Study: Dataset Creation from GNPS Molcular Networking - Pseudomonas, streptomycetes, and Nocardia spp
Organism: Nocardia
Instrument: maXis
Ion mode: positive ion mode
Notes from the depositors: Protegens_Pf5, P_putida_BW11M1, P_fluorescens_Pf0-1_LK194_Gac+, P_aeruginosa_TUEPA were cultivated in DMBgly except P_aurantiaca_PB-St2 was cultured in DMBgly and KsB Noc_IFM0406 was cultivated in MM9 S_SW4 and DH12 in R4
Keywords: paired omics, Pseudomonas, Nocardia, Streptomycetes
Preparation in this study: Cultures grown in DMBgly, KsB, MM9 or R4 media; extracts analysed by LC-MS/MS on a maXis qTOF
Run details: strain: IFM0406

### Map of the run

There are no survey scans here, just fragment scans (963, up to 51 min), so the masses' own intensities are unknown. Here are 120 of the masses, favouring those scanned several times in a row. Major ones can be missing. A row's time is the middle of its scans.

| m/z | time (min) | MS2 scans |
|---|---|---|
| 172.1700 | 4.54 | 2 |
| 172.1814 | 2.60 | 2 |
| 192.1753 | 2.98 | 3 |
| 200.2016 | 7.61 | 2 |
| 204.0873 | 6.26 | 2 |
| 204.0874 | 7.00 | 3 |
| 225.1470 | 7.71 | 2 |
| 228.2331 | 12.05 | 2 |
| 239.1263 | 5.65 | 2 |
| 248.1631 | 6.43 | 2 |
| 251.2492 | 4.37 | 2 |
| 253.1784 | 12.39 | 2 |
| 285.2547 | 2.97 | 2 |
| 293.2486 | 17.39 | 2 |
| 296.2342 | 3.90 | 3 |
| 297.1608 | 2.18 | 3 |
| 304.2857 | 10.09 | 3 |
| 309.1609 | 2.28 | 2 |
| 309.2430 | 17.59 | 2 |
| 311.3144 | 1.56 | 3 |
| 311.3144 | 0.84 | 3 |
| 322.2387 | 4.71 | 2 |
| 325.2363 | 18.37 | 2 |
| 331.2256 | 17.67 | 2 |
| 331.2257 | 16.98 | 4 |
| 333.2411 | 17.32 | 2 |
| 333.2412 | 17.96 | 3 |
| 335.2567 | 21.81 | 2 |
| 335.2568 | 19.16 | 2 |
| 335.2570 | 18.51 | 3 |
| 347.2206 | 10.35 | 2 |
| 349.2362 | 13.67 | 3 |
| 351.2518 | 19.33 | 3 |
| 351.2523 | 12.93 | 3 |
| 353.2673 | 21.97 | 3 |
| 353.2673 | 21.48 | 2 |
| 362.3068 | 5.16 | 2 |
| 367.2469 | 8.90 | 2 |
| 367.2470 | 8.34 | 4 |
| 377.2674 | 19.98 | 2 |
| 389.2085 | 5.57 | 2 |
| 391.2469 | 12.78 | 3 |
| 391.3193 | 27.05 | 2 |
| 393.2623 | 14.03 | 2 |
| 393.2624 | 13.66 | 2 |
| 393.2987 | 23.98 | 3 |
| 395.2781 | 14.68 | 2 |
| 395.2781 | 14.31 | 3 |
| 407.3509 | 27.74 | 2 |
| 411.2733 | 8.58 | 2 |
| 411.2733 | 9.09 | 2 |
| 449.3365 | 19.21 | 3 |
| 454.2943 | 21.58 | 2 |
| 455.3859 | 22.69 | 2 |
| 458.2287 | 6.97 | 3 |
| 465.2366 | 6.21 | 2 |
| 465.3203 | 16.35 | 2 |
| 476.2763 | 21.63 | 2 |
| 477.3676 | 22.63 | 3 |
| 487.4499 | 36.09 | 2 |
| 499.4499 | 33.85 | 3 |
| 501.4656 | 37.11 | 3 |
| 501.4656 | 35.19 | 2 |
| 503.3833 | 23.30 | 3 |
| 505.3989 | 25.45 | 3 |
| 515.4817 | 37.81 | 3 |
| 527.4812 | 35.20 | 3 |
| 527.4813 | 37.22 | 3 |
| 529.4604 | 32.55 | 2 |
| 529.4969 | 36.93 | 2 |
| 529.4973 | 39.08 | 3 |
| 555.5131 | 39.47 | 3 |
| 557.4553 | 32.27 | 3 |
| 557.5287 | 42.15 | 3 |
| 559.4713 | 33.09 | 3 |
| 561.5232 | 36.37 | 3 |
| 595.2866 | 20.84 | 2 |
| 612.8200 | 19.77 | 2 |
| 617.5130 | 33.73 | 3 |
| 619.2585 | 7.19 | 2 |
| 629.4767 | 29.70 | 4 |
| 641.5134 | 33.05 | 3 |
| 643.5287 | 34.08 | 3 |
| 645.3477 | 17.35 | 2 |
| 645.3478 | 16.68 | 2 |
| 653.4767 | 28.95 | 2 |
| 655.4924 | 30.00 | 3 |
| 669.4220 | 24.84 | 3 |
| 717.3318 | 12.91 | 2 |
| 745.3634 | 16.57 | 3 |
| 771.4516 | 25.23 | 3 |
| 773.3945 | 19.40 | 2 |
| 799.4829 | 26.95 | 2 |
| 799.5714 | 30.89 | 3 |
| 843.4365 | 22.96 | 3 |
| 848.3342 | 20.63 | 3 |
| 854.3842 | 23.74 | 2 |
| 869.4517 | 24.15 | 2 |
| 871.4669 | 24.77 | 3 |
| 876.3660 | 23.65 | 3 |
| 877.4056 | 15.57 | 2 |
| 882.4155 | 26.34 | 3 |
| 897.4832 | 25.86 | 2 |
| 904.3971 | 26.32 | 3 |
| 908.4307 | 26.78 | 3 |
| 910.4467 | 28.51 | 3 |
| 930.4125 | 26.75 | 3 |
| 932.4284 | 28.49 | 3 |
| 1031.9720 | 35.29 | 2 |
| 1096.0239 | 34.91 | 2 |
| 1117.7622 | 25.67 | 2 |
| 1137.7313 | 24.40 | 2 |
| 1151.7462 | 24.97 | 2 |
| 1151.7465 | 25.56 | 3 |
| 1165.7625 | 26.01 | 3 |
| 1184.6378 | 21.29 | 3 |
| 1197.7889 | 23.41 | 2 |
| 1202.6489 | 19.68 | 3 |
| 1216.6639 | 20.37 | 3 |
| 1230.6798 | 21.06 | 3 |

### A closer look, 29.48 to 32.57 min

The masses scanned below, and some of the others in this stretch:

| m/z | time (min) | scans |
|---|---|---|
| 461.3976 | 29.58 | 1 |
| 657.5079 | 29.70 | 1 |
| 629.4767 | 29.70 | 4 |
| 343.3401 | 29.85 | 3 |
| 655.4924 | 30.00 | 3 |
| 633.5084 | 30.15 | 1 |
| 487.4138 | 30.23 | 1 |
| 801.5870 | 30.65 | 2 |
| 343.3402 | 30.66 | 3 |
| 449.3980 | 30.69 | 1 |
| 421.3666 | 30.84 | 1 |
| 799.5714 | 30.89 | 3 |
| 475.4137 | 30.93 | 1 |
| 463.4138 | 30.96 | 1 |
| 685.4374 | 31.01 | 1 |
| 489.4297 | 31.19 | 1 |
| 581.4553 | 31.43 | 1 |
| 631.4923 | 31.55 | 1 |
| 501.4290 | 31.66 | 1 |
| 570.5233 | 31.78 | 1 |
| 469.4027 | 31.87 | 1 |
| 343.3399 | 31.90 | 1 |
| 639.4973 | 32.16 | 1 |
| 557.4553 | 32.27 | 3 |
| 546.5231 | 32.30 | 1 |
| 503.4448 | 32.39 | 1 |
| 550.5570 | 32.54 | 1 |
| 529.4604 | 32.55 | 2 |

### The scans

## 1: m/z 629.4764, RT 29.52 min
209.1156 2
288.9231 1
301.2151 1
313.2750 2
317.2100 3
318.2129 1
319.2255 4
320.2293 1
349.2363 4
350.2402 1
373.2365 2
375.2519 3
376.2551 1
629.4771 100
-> Tentative composition C37H66NaO6+.
Peaks:
209.1156 C10H18NaO3+
313.2750 C19H37O3+
373.2365 C21H34NaO4+
629.4771 C37H66NaO6+ (precursor)

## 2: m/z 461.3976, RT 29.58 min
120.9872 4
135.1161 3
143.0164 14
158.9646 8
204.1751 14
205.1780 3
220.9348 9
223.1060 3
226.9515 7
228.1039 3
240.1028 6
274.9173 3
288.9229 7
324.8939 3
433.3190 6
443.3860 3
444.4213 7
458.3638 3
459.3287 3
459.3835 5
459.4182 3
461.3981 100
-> Tentative composition C30H53O3+.

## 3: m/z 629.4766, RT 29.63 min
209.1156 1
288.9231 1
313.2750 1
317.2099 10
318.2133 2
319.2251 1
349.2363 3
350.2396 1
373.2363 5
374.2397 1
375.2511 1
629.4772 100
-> Tentative composition C37H66NaO6+.
Peaks:
209.1156 C10H18NaO3+
313.2750 C19H37O3+
319.2251 C18H32NaO3+
373.2363 C21H34NaO4+
375.2511 C21H36NaO4+
629.4772 C37H66NaO6+ (precursor)

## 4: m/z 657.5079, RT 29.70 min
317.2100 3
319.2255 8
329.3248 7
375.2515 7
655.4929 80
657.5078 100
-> Ion formula C39H70NaO6+; adduct and structure open.

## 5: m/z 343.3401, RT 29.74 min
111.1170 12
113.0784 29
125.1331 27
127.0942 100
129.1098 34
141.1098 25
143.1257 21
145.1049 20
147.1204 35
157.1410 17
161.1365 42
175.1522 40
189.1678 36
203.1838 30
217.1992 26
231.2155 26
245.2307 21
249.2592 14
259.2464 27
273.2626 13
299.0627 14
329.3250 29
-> Small ions: 125.1331 C9H17+, 111.1170 C8H15+.

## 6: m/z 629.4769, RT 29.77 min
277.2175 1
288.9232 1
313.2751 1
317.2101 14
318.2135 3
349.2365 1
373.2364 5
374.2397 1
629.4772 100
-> Tentative composition C37H66NaO6+.
Peaks:
277.2175 C18H29O2+
313.2751 C19H37O3+
373.2364 C21H34NaO4+
629.4772 C37H66NaO6+ (precursor)

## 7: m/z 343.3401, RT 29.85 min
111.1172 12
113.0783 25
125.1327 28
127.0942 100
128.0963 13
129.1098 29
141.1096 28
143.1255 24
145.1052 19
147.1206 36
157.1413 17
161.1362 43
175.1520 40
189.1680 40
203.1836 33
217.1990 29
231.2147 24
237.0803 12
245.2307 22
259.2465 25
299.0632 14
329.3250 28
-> Small ions: 125.1327 C9H17+, 111.1172 C8H15+.

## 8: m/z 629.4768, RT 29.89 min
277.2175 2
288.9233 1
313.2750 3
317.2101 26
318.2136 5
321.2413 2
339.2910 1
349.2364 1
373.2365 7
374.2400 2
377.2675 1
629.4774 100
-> Tentative composition C37H66NaO6+.
Peaks:
277.2175 C18H29O2+
313.2750 C19H37O3+
373.2365 C21H34NaO4+
629.4774 C37H66NaO6+ (precursor)

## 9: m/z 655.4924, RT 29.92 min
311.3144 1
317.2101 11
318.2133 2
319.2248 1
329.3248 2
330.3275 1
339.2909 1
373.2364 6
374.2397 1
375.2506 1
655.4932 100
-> Likely formula C39H68O6 ([M+Na]+, ion C39H68NaO6+). (p = 0.93).
Peaks:
319.2248 C18H32NaO3+
339.2909 C21H39O3+
375.2506 C21H36NaO4+
655.4932 C39H68NaO6+ (precursor)

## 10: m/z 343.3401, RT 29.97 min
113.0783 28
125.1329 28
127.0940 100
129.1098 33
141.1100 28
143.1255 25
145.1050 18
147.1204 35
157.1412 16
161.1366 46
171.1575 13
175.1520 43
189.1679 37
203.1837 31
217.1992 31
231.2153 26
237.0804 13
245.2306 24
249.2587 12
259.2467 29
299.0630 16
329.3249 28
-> Small ions: 125.1329 C9H17+.

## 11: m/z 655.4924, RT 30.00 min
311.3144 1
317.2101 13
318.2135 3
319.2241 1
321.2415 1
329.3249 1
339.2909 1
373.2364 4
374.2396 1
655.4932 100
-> Tentative composition C39H68NaO6+.
Peaks:
319.2241 C18H32NaO3+
339.2909 C21H39O3+
655.4932 C39H68NaO6+ (precursor)

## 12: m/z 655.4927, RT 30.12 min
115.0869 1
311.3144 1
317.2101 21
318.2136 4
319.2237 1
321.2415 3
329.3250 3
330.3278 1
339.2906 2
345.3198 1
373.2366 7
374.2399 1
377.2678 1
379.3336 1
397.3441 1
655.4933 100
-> Tentative composition C39H68NaO6+.
Peaks:
319.2237 C18H32NaO3+
339.2906 C21H39O3+
655.4933 C39H68NaO6+ (precursor)

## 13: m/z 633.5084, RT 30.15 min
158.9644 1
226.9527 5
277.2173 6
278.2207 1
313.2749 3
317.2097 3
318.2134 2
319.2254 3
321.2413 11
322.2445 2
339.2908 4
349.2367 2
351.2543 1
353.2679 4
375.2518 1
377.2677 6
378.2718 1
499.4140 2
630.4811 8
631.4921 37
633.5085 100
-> Tentative composition C39H69O6+. Another ion of the same compound would help confirm this.

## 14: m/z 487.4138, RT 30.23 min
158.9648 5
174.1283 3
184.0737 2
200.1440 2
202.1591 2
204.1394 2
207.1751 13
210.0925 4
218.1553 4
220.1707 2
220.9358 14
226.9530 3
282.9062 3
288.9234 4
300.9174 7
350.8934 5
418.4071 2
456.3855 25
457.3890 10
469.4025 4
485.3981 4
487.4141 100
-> Losses from the precursor: H2O to 469.4025. Small ions: 174.1283 C12H16N+.

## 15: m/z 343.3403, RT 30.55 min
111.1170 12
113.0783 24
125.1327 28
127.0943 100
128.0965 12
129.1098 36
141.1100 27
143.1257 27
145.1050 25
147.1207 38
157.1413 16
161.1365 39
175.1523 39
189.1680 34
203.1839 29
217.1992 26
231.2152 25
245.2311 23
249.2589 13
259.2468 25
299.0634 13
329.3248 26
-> Small ions: 125.1327 C9H17+, 111.1170 C8H15+.

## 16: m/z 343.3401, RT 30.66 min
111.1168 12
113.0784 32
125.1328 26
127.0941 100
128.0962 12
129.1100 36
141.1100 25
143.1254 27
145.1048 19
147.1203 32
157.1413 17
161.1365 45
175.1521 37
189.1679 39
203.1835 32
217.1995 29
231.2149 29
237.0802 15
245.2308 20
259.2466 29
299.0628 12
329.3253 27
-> Small ions: 125.1328 C9H17+, 111.1168 C8H15+.

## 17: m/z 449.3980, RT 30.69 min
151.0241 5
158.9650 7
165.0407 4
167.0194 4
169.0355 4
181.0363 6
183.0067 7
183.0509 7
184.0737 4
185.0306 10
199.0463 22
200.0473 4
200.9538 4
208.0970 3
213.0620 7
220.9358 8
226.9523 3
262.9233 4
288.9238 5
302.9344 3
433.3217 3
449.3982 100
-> Not annotated.

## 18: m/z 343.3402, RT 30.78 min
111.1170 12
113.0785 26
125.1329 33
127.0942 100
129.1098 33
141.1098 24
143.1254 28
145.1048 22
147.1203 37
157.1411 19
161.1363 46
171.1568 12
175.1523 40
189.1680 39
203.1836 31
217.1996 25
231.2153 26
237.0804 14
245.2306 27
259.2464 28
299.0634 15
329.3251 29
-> Small ions: 125.1329 C9H17+, 111.1170 C8H15+.

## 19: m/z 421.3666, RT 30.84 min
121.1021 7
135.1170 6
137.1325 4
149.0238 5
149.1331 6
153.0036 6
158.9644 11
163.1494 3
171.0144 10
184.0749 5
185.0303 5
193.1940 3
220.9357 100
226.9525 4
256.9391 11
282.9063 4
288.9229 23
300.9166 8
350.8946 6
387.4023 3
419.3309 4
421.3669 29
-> Small ions: 149.1331 C11H17+, 135.1170 C10H15+, 121.1021 C9H13+.

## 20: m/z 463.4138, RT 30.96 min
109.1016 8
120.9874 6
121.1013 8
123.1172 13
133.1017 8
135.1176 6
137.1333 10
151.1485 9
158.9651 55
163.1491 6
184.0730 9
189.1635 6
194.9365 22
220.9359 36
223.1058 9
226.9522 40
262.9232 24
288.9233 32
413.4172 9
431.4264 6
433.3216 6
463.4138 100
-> Tentative composition C30H55O3+.

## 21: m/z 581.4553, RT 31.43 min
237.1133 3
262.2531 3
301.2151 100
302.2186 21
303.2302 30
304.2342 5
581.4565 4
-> Likely formula C36H62O4 ([M+Na]+, ion C36H62NaO4+). (p = 0.96). Class: Fatty Acyls.
Structure candidates for C36H62O4 [M+Na]+, most likely first:
FAHFA 18:2/18:2, CCCCCC=CCC=CCCCCCCCC(=O)OC(C=CCC=CCCCCC)CCCCCCC(=O)O, p=0.23
CCCCCC=CCC=CCCCCCCCC(=O)OC(C=CC=CCCCCCCCC(=O)O)CCCCC, p=0.11
none of these, p=0.66
Peaks:
303.2302 C18H32NaO2+
581.4565 C36H62NaO4+ (precursor)

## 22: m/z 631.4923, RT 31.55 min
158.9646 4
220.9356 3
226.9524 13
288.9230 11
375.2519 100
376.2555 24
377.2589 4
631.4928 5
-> Tentative composition C39H67O6+. (p = 0.52).
Peaks:
375.2519 C23H35O4+
631.4928 C39H67O6+ (precursor)

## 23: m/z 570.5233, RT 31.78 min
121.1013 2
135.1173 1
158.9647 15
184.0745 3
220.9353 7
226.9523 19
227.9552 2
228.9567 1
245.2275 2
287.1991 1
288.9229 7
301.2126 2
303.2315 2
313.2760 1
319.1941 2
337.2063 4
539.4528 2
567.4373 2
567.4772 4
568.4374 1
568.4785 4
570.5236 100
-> Small ions: 135.1173 C10H15+, 121.1013 C9H13+.

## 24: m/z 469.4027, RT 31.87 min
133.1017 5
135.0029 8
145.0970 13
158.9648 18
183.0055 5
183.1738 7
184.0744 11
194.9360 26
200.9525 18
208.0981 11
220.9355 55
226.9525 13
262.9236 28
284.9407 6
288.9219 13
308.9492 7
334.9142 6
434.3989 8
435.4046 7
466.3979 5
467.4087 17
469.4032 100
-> Small ions: 145.0970 C6H13N2O2+, 133.1017 C10H13+.

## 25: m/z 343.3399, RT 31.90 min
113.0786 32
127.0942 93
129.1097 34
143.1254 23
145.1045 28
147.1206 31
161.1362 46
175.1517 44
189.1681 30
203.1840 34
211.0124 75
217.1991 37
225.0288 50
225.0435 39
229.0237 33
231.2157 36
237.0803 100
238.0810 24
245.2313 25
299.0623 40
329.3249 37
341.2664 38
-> No confident match or formula.

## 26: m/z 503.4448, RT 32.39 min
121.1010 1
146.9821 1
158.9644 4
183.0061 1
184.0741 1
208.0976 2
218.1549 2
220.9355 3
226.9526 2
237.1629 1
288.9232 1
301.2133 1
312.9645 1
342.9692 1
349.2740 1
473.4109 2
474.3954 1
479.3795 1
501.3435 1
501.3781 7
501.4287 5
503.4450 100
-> Small ions: 121.1010 C9H13+.

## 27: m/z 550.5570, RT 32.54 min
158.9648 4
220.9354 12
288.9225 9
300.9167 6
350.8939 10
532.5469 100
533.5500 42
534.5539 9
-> Ion formula C36H72NO2+; adduct and structure open. (p = 0.97).
Peaks:
532.5469 C36H70NO+ (H2O lost)

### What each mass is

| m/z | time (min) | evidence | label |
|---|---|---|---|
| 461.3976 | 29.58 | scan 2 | tentatively C30H53O3+ |
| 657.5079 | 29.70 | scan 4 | probably C39H70NaO6+ |
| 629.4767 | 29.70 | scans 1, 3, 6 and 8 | tentatively C37H66NaO6+ |
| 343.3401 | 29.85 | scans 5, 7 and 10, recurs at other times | no label (perhaps background, or a peak's tail) |
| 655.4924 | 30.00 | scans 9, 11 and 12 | probably C39H68O6 [M+Na]+ |
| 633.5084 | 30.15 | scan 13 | tentatively C39H69O6+ |
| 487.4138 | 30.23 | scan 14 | no label |
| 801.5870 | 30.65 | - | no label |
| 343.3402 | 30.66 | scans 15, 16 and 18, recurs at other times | no label (perhaps background, or a peak's tail) |
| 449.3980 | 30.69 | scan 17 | no label |
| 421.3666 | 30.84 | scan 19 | no label |
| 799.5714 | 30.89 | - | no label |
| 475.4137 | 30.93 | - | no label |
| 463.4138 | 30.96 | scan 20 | tentatively C30H55O3+ |
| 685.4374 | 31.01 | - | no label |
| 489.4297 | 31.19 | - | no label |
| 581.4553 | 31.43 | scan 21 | probably C36H62O4 [M+Na]+ |
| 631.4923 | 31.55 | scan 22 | tentatively C39H67O6+ |
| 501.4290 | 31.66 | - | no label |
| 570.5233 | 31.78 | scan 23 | no label |
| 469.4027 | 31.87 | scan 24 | no label |
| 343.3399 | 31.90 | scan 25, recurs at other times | no label (perhaps background, or a peak's tail) |
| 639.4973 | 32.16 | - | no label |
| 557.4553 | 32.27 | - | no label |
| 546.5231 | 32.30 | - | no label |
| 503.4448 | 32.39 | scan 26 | no label |
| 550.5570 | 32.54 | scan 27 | C36H72NO2+ |
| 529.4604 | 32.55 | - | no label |